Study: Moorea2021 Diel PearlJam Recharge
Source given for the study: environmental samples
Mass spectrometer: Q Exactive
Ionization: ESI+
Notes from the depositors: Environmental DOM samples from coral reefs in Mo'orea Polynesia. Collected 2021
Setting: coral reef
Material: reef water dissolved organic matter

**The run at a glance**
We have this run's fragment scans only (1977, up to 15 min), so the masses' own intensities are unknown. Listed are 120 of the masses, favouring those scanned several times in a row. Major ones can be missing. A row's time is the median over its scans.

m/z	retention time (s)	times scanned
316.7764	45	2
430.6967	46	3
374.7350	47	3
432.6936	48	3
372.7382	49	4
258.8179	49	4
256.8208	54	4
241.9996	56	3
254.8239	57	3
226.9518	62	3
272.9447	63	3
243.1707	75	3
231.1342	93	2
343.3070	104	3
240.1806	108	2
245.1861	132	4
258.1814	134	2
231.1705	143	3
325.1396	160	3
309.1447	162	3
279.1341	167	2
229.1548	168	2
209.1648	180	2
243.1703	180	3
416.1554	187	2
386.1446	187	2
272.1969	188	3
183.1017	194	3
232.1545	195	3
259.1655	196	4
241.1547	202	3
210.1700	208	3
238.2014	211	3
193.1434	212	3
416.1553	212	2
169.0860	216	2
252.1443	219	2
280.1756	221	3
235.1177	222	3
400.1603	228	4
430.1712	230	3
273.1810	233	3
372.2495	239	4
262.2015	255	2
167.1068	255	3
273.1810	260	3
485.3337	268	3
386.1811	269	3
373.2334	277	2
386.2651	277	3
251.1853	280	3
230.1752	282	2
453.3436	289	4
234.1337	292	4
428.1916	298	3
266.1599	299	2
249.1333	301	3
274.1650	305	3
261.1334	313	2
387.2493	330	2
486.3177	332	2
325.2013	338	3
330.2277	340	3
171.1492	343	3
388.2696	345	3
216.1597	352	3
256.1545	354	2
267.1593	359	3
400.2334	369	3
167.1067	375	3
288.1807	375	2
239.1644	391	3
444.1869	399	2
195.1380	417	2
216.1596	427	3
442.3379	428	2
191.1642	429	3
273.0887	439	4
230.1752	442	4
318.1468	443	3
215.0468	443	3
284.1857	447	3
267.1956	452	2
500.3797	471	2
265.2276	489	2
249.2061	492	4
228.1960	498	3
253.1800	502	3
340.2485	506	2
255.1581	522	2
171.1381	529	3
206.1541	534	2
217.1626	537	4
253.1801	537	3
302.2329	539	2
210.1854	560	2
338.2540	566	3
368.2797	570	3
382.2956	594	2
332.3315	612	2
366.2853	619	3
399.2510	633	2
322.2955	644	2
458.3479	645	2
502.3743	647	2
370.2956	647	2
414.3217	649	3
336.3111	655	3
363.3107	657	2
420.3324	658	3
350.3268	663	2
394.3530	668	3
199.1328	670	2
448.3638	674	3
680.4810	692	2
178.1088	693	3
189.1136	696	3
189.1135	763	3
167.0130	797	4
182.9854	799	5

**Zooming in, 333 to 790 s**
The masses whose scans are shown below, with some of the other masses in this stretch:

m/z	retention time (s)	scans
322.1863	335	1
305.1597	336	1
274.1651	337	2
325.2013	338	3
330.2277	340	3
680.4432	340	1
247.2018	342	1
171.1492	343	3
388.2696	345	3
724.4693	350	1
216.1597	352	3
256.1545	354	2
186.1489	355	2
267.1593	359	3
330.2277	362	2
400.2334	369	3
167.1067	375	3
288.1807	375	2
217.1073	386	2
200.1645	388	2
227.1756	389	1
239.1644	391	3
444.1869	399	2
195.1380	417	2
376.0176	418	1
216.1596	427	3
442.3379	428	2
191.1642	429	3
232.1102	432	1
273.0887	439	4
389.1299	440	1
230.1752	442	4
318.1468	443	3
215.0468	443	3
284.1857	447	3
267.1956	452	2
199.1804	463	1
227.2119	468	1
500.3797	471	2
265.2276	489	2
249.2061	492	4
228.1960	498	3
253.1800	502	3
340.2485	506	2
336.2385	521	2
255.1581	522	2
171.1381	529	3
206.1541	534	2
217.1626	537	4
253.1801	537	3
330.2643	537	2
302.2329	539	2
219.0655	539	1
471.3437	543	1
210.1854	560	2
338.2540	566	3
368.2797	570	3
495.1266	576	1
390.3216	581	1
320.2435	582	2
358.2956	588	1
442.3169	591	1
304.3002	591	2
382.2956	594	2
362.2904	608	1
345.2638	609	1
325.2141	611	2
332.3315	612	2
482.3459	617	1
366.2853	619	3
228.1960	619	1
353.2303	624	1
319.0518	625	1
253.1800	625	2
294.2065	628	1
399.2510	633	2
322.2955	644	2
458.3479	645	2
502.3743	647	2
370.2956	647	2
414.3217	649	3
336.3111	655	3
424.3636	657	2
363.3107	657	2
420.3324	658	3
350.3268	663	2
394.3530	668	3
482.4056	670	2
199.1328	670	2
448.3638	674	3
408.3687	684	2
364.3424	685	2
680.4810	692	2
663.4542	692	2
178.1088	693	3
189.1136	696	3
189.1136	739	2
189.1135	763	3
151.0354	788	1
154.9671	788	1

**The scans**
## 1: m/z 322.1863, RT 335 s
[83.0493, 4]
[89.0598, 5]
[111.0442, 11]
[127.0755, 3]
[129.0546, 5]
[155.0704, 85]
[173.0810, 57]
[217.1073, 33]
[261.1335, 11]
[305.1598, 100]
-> Tentatively 1,4,7,10,13-pentaoxacyclononadecane-14,19-dione, O=C1CCCCC(=O)OCCOCCOCCOCCO1 (C14H24O7, [M+NH4]+). (p = 0.53).
Chance of each structure for C14H24O7 [M+NH4]+:
1,4,7,10,13-pentaoxacyclononadecane-14,19-dione, O=C1CCCCC(=O)OCCOCCOCCOCCO1 53%
none of these 47%
Peaks:
305.1598 C14H25O7+
261.1335 C12H21O6+
217.1073 C10H17O5+
173.0810 C8H13O4+
155.0704 C8H11O3+
129.0546 C6H9O3+
111.0442 C6H7O2+
89.0598 C4H9O2+

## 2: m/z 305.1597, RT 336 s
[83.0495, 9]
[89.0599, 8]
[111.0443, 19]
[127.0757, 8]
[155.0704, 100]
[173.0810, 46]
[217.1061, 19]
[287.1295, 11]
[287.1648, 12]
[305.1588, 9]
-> Elutes with scan 1, and together they fit one molecule, C14H24O7, as [M+NH4]+ there and [M+H]+ here. So this ion is probably C14H25O7+.
Chance of each structure:
1,4,7,10,13-pentaoxacyclononadecane-14,19-dione, O=C1CCCCC(=O)OCCOCCOCCOCCO1 as [M+H]+ 17%
bis[2-(2-hydroxyethoxy)ethyl] hexanedioate, O=C(CCCCC(=O)OCCOCCO)OCCOCCO as [M+H-H2O]+ 4%
none of these 79%
Peaks:
305.1588 C14H25O7+ (precursor)
173.0810 C8H13O4+
155.0704 C8H11O3+
127.0757 C7H11O2+
111.0443 C6H7O2+
89.0599 C4H9O2+
83.0495 C5H7O+

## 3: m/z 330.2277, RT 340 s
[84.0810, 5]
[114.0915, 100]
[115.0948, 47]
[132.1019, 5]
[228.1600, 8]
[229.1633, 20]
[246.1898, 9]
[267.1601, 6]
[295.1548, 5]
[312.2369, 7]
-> Best ion formula, uncertain: C17H32NO5+. A better scan would help confirm this. (p = 0.82).
Chance of each structure for C17H28O5 [M+NH4]+:
Arteether, CCOC1OC2OC3(C)CCC4C(C)CCC(C1C)C24OO3 14%
none of these 86%
Peaks:
267.1601 C15H23O4+
228.1600 C12H22NO3+
132.1019 C6H14NO2+
114.0915 C6H12NO+
84.0810 C5H10N+

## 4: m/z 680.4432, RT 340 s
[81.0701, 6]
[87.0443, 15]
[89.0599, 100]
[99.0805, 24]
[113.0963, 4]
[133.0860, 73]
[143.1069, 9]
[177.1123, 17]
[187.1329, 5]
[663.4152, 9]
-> Tentatively OCCOCCOCCOCCOCCOCCOCCCCOCCOCCOCCOCCOCCOCCOCCO or a related isomer (C30H62O15, [M+NH4]+). (p = 0.52).
Peaks:
663.4152 C30H63O15+
187.1329 C10H19O3+
177.1123 C8H17O4+
143.1069 C8H15O2+
133.0860 C6H13O3+
99.0805 C6H11O+
89.0599 C4H9O2+
87.0443 C4H7O2+
81.0701 C6H9+

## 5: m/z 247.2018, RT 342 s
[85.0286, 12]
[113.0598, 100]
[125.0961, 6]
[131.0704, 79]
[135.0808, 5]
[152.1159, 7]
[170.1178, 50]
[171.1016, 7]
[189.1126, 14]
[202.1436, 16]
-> Best ion formula, uncertain: C12H27N2O3+. Another ion of the same compound would help confirm this. (p = 0.58).
Peaks:
202.1436 C10H20NO3+
170.1178 C9H16NO2+
135.0808 C9H11O+
131.0704 C6H11O3+
125.0961 C8H13O+
113.0598 C6H9O2+
85.0286 C4H5O2+

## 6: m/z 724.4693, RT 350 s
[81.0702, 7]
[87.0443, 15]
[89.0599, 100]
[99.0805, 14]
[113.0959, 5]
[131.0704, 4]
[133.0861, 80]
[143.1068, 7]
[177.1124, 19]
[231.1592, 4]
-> Best ion formula, uncertain: C32H70NO16+. (p = 0.59).
Chance of each structure for C32H66O16 [M+NH4]+:
OCCOCCOCCOCCOCCOCCOCCOCCCCOCCOCCOCCOCCOCCOCCOCCO (in silico) 11%
CCOCCOCCOCCOCCOCCOCCOCCOCCOCCOCCOCCOCCOCCOCCOCCO 4%
none of these 85%
Peaks:
231.1592 C12H23O4+
177.1124 C8H17O4+
143.1068 C8H15O2+
133.0861 C6H13O3+
131.0704 C6H11O3+
113.0959 C7H13O+
99.0805 C6H11O+
89.0599 C4H9O2+
87.0443 C4H7O2+
81.0702 C6H9+

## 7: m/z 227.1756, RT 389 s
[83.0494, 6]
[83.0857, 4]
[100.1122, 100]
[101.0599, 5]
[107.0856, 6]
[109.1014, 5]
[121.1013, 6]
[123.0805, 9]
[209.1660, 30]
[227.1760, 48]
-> Ion formula C12H23N2O2+; adduct and structure open. (p = 1.00).
Peaks:
227.1760 C12H23N2O2+ (precursor)
209.1660 C12H21N2O+
123.0805 C8H11O+
121.1013 C9H13+
109.1014 C8H13+
107.0856 C8H11+
101.0599 C5H9O2+
100.1122 C6H14N+
83.0494 C5H7O+

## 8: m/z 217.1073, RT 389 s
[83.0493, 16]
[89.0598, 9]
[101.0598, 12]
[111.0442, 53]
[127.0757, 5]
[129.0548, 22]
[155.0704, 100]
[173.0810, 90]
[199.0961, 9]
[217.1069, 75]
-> Ion formula C10H17O5+; adduct and structure open. (p = 0.99).
Peaks:
217.1069 C10H17O5+ (precursor)
199.0961 C10H15O4+
173.0810 C8H13O4+
155.0704 C8H11O3+
129.0548 C6H9O3+
127.0757 C7H11O2+
111.0442 C6H7O2+
101.0598 C5H9O2+
89.0598 C4H9O2+
83.0493 C5H7O+

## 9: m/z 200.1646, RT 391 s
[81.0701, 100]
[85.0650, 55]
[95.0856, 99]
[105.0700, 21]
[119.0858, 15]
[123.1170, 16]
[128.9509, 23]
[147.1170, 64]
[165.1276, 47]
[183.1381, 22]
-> Ion formula C11H22NO2+; adduct and structure open. (p = 0.96).
Peaks:
183.1381 C11H19O2+
165.1276 C11H17O+
147.1170 C11H15+
123.1170 C9H15+
119.0858 C9H11+
105.0700 C8H9+
95.0856 C7H11+
85.0650 C5H9O+
81.0701 C6H9+

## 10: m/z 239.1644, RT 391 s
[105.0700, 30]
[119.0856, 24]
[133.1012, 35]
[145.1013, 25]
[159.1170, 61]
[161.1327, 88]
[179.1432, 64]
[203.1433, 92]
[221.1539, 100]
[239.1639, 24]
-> Ion C14H23O3+, likely [M+H]+ of C14H22O3; structure open. (p = 0.73).
Peaks:
239.1639 C14H23O3+ (precursor)
221.1539 C14H21O2+
203.1433 C14H19O+
179.1432 C12H19O+
161.1327 C12H17+
159.1170 C12H15+
145.1013 C11H13+
133.1012 C10H13+
119.0856 C9H11+
105.0700 C8H9+

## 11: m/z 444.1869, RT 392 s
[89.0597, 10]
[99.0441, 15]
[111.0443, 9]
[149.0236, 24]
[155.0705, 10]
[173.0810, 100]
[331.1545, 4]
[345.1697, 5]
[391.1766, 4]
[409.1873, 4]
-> Ion C20H30NO10+, likely [M+NH4]+ of C20H26O10; structure open. (p = 0.97).
Peaks:
331.1545 C19H23O5+
173.0810 C8H13O4+
155.0705 C8H11O3+
149.0236 C8H5O3+
111.0443 C6H7O2+
99.0441 C5H7O2+
89.0597 C4H9O2+

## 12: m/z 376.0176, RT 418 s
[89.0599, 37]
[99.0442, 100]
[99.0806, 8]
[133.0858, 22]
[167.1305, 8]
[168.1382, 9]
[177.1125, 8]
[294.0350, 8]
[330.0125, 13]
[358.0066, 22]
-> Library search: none. Candidate ion formulas, none certain: C15H16Cl2NO4S+ 0.16. Neutral losses: H2O to 358.0066, CH2O2 to 330.0125. By mass alone: 168.1382 C10H18NO+, 133.0858 C6H13O3+, 99.0806 C6H11O+, 99.0442 C5H7O2+, 89.0599 C4H9O2+.

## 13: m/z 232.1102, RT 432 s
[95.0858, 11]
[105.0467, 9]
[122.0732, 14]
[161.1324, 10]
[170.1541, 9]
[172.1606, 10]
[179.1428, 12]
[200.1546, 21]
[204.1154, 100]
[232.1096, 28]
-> Best ion formula, uncertain: C11H19ClNO2+. (p = 0.79).
Peaks:
232.1096 C11H19ClNO2+ (precursor)
204.1154 C10H19ClNO+
122.0732 C5H13ClN+
105.0467 C5H10Cl+
95.0858 C7H11+

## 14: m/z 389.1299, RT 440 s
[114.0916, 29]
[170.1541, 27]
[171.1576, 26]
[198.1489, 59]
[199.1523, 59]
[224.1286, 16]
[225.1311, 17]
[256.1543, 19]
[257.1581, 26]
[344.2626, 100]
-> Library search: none. No formula scored well. By mass alone: 170.1541 C10H20NO+, 114.0916 C6H12NO+.

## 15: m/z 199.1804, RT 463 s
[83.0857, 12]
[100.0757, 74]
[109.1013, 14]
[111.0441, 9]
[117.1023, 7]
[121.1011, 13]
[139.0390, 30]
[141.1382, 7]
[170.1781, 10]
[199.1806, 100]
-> Ion C11H23N2O+, likely [M+H]+ of C11H22N2O; structure open. (p = 0.89).
Peaks:
199.1806 C11H23N2O+ (precursor)
141.1382 C8H17N2+
121.1011 C9H13+
117.1023 C5H13N2O+
109.1013 C8H13+
100.0757 C5H10NO+
83.0857 C6H11+

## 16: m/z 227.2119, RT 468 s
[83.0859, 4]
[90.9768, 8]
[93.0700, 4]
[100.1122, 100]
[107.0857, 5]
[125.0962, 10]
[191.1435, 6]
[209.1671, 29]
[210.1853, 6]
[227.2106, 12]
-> Ion C13H27N2O+, likely [M+H]+ of C13H26N2O; structure open. (p = 0.79).
Peaks:
227.2106 C13H27N2O+ (precursor)
210.1853 C13H24NO+
125.0962 C8H13O+
107.0857 C8H11+
100.1122 C6H14N+
93.0700 C7H9+
83.0859 C6H11+

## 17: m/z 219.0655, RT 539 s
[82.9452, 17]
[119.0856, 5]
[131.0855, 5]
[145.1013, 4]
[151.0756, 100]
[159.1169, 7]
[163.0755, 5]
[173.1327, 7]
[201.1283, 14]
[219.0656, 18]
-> Best ion formula, uncertain: C12H11O4+. (p = 0.77).
Peaks:
219.0656 C12H11O4+ (precursor)
163.0755 C10H11O2+
131.0855 C10H11+
119.0856 C9H11+

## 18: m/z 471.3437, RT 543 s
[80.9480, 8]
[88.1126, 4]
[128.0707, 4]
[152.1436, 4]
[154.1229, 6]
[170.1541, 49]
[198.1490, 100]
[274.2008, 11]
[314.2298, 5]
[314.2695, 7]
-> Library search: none. Candidate ion formulas, none certain: C25H47N2O6+ 0.62. If C25H47N2O6+: peaks explained: 314.2695 C18H36NO3+, 274.2008 C14H28NO4+, 198.1490 C11H20NO2+, 170.1541 C10H20NO+, 154.1229 C9H16NO+, 152.1436 C10H18N+, 88.1126 C5H14N+.

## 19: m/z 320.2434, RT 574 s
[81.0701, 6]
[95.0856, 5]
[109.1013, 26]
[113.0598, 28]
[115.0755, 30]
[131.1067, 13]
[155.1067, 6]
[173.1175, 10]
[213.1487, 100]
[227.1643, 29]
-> Best ion formula, uncertain: C16H34NO5+. Another ion of the same compound would help confirm this. (p = 0.80).
Peaks:
227.1643 C13H23O3+
173.1175 C9H17O3+
155.1067 C9H15O2+
131.1067 C7H15O2+
115.0755 C6H11O2+
113.0598 C6H9O2+
109.1013 C8H13+
95.0856 C7H11+
81.0701 C6H9+

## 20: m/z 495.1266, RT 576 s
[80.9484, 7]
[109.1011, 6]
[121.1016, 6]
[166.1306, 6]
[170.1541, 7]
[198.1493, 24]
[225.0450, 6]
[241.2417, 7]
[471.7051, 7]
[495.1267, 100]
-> Ion formula C24H24NaO10+; adduct and structure open. Another ion of the same compound would help confirm this.

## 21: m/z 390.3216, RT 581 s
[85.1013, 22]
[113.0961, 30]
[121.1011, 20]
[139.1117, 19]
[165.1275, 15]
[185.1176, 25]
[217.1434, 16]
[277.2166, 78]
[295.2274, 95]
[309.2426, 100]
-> Best ion formula, uncertain: C21H44NO5+. (p = 0.64).
Peaks:
309.2426 C19H33O3+
295.2274 C18H31O3+
277.2166 C18H29O2+
217.1434 C11H21O4+
185.1176 C10H17O3+
165.1275 C11H17O+
139.1117 C9H15O+
121.1011 C9H13+
113.0961 C7H13O+
85.1013 C6H13+

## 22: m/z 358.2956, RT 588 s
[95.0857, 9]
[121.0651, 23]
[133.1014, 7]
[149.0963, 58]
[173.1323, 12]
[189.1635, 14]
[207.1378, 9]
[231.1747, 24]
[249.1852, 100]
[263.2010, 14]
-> Best ion formula, uncertain: C20H40NO4+. A better scan would help confirm this.

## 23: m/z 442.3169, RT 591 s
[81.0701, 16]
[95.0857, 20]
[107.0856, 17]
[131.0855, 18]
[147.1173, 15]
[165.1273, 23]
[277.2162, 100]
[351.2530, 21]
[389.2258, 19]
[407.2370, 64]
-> Best ion formula, uncertain: C24H44NO6+. (p = 0.63).
Peaks:
351.2530 C21H35O4+
277.2162 C18H29O2+
165.1273 C11H17O+
147.1173 C11H15+
131.0855 C10H11+
107.0856 C8H11+
95.0857 C7H11+
81.0701 C6H9+

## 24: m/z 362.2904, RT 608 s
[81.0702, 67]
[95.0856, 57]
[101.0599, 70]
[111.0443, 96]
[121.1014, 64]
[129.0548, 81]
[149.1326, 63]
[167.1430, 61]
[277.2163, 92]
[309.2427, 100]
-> Best ion formula, uncertain: C19H40NO5+. (p = 0.81).
Peaks:
309.2427 C19H33O3+
277.2163 C18H29O2+
167.1430 C11H19O+
149.1326 C11H17+
129.0548 C6H9O3+
121.1014 C9H13+
111.0443 C6H7O2+
101.0599 C5H9O2+
95.0856 C7H11+
81.0702 C6H9+

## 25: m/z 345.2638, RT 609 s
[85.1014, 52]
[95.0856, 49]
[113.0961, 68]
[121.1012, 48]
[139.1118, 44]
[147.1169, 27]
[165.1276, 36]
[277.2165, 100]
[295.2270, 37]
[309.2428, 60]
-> A weak lead: FA 18:1;O3 methyl ester, C19H36O5, [M+H]+. (p = 0.54).
Peaks:
309.2428 C19H33O3+
295.2270 C18H31O3+
277.2165 C18H29O2+
165.1276 C11H17O+
147.1169 C11H15+
139.1118 C9H15O+
121.1012 C9H13+
113.0961 C7H13O+
95.0856 C7H11+
85.1014 C6H13+

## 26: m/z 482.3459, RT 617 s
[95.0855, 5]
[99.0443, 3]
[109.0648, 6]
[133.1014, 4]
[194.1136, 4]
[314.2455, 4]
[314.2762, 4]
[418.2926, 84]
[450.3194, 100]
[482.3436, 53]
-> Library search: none. No formula scored well. Neutral losses: CH4O to 450.3194. By mass alone: 109.0648 C7H9O+, 95.0855 C7H11+.

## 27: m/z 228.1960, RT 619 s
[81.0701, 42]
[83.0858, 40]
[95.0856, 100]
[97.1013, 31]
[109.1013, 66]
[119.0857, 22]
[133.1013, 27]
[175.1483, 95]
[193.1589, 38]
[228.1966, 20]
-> Ion formula C13H26NO2+; adduct and structure open. (p = 1.00). Class: Fatty Acyls.
Peaks:
228.1966 C13H26NO2+ (precursor)
193.1589 C13H21O+
175.1483 C13H19+
133.1013 C10H13+
119.0857 C9H11+
109.1013 C8H13+
97.1013 C7H13+
95.0856 C7H11+
83.0858 C6H11+
81.0701 C6H9+

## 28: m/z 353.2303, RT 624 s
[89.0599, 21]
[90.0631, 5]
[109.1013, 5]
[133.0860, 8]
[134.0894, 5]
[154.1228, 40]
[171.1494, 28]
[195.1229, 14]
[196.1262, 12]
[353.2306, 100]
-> Best ion formula, uncertain: C18H34NaO5+.

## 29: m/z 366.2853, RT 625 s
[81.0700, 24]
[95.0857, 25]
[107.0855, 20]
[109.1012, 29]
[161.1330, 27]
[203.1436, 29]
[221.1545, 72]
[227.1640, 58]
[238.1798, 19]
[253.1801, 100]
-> Ion formula C18H40NO6+; adduct and structure open. Another ion of the same compound would help confirm this. (p = 0.92).
Peaks:
253.1801 C15H25O3+
161.1330 C12H17+
109.1012 C8H13+
107.0855 C8H11+
95.0857 C7H11+
81.0700 C6H9+

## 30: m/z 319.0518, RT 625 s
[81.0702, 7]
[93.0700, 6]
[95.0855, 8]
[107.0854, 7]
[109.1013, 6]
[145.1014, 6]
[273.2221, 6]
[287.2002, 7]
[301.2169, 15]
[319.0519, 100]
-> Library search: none. No formula scored well. By mass alone: 109.1013 C8H13+, 107.0854 C8H11+, 95.0855 C7H11+, 93.0700 C7H9+, 81.0702 C6H9+.

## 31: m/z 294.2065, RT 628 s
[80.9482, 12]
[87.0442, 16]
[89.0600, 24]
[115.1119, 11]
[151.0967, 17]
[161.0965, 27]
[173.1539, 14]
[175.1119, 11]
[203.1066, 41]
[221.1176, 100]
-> Ion C17H28NO3+, likely [M+NH4]+ of C17H24O3; structure open. (p = 0.83).
Peaks:
221.1176 C13H17O3+
175.1119 C12H15O+
173.1539 C10H21O2+
161.0965 C11H13O+
115.1119 C7H15O+
87.0442 C4H7O2+

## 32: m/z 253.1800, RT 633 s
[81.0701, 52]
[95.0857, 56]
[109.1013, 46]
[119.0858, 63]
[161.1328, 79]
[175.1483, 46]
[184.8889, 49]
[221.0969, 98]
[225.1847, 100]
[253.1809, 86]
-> Ion formula C15H25O3+; adduct and structure open. (p = 1.00).
Peaks:
253.1809 C15H25O3+ (precursor)
225.1847 C14H25O2+
175.1483 C13H19+
161.1328 C12H17+
119.0858 C9H11+
109.1013 C8H13+
95.0857 C7H11+
81.0701 C6H9+

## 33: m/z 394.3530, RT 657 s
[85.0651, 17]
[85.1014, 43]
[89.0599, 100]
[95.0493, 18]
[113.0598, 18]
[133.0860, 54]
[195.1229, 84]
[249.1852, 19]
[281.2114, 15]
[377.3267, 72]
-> Ion C21H48NO5+, likely [M+NH4]+ of C21H44O5; structure open. (p = 0.91). Class: Organooxygen compounds. A better scan would help confirm this.
Chance of each structure for C21H44O5 [M+NH4]+:
2-[2-[2-(2-tridecoxyethoxy)ethoxy]ethoxy]ethanol, CCCCCCCCCCCCCOCCOCCOCCOCCO 19%
none of these 81%
Peaks:
377.3267 C21H45O5+
195.1229 C8H19O5+
113.0598 C6H9O2+
95.0493 C6H7O+
85.1014 C6H13+
85.0651 C5H9O+

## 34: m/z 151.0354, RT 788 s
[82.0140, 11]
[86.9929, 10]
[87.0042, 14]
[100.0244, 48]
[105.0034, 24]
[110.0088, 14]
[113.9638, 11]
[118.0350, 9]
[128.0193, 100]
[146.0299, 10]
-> Reads as magnesium adduct ion (MgC5H7N2O2+). (p = 0.79)

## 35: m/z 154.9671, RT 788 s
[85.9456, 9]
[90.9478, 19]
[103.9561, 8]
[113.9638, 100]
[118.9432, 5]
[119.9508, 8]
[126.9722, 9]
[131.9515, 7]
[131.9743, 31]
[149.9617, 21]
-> Likely inorganic or metal-containing ion. (p = 0.80)

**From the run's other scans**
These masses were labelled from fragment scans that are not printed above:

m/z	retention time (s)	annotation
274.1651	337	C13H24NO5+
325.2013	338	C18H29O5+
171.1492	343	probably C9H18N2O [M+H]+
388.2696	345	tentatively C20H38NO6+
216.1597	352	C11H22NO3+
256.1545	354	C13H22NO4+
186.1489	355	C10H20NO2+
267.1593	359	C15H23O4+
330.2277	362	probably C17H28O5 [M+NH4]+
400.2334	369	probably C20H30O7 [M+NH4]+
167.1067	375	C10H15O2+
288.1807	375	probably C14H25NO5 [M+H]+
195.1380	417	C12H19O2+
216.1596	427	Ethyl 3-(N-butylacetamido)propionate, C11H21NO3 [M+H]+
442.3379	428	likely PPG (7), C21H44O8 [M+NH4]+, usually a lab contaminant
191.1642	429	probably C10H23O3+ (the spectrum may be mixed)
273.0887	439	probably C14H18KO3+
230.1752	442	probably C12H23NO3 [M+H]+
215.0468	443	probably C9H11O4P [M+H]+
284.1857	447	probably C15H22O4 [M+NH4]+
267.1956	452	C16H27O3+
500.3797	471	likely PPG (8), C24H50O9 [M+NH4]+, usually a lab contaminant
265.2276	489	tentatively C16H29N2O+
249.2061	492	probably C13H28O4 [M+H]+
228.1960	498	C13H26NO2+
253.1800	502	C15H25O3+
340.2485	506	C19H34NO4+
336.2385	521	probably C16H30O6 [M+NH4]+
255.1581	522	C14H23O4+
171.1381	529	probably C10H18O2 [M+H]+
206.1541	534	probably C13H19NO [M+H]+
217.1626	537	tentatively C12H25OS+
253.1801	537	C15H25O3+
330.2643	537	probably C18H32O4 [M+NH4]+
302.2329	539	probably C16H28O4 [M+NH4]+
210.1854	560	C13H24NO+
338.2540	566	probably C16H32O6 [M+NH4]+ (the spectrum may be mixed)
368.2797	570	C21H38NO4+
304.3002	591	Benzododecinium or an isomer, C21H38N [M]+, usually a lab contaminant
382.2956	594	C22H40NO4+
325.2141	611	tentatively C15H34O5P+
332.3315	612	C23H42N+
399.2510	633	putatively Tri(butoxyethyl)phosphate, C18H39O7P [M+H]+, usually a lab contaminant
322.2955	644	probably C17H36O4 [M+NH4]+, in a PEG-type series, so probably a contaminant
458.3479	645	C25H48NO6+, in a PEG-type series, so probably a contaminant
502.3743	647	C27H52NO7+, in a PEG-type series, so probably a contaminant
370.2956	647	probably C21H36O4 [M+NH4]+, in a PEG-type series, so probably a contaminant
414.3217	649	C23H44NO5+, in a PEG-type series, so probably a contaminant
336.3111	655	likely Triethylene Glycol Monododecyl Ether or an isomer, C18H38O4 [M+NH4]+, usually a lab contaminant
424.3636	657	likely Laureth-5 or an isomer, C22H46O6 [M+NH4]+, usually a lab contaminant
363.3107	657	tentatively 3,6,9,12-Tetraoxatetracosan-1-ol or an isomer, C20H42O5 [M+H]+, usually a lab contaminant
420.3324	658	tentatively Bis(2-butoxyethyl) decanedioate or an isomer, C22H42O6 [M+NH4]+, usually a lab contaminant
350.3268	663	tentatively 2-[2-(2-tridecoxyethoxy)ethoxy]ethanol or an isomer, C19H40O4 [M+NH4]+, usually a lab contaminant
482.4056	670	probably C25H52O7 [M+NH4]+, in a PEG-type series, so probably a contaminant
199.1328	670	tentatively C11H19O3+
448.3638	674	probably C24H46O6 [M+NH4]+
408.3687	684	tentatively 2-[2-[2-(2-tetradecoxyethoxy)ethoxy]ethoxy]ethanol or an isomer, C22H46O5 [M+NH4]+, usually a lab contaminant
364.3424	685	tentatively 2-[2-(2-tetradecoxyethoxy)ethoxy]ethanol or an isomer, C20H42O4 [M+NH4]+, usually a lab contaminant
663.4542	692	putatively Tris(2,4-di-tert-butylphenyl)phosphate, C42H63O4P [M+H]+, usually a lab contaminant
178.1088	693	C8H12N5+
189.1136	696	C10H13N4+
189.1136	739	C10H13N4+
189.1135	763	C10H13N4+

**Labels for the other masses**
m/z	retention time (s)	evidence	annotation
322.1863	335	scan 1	tentatively 1,4,7,10,13-pentaoxacyclononadecane-14,19-dione, C14H24O7 [M+NH4]+, usually a lab contaminant
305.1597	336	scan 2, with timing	probably [M+H]+ of the molecule that gives 322.1863 (C14H24O7), usually a lab contaminant
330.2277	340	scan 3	tentatively C17H32NO5+
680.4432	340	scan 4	tentatively OCCOCCOCCOCCOCCOCCOCCCCOCCOCCOCCOCCOCCOCCOCCO or an isomer, C30H62O15 [M+NH4]+, usually a lab contaminant
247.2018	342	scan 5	tentatively C12H27N2O3+
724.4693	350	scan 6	tentatively C32H70NO16+, in a PEG-type series, so probably a contaminant
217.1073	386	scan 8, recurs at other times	C10H17O5+ (perhaps background, or a peak's tail)
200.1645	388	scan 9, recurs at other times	C11H22NO2+ (perhaps background, or a peak's tail)
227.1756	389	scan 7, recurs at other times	C12H23N2O2+ (perhaps background, or a peak's tail)
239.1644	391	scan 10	probably C14H22O3 [M+H]+
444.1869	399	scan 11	probably C20H26O10 [M+NH4]+
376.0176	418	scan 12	no label
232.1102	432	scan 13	tentatively C11H19ClNO2+
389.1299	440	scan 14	no label
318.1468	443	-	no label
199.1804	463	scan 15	probably C11H22N2O [M+H]+
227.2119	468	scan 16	probably C13H26N2O [M+H]+
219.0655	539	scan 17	tentatively C12H11O4+
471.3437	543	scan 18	no label
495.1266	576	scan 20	probably C24H24NaO10+
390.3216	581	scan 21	tentatively C21H44NO5+
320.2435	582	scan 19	tentatively C16H34NO5+
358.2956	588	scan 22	tentatively C20H40NO4+
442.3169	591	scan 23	tentatively C24H44NO6+
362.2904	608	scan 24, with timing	probably [M+NH4]+ of the molecule that gives 345.2638 (tentatively FA 18:1;O3 methyl ester)
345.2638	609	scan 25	tentatively FA 18:1;O3 methyl ester, C19H36O5 [M+H]+
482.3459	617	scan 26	no label
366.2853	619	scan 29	probably C18H40NO6+
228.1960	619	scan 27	C13H26NO2+
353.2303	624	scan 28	tentatively C18H34NaO5+
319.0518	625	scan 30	no label
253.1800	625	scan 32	C15H25O3+
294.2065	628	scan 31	probably C17H24O3 [M+NH4]+
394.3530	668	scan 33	probably C21H44O5 [M+NH4]+, in a PEG-type series, so probably a contaminant
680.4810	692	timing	probably [M+NH4]+ of the molecule that gives 663.4542 (putatively Tris(2,4-di-tert-butylphenyl)phosphate), usually a lab contaminant
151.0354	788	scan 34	probably a magnesium adduct ion
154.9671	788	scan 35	probably an inorganic or metal-containing ion

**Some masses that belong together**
- At 335 s, 2 masses probably come from one molecule, tentatively 1,4,7,10,13-pentaoxacyclononadecane-14,19-dione (C14H24O7), usually a lab contaminant: 322.1863 [M+NH4]+ and 305.1597 [M+H]+.
- At 609 s, 2 masses probably come from one molecule, tentatively FA 18:1;O3 methyl ester (C19H36O5): 345.2638 [M+H]+ and 362.2904 [M+NH4]+.
- At 692 s, 2 masses probably come from one molecule, putatively Tris(2,4-di-tert-butylphenyl)phosphate (C42H63O4P), usually a lab contaminant: 663.4542 [M+H]+ and 680.4810 [M+NH4]+.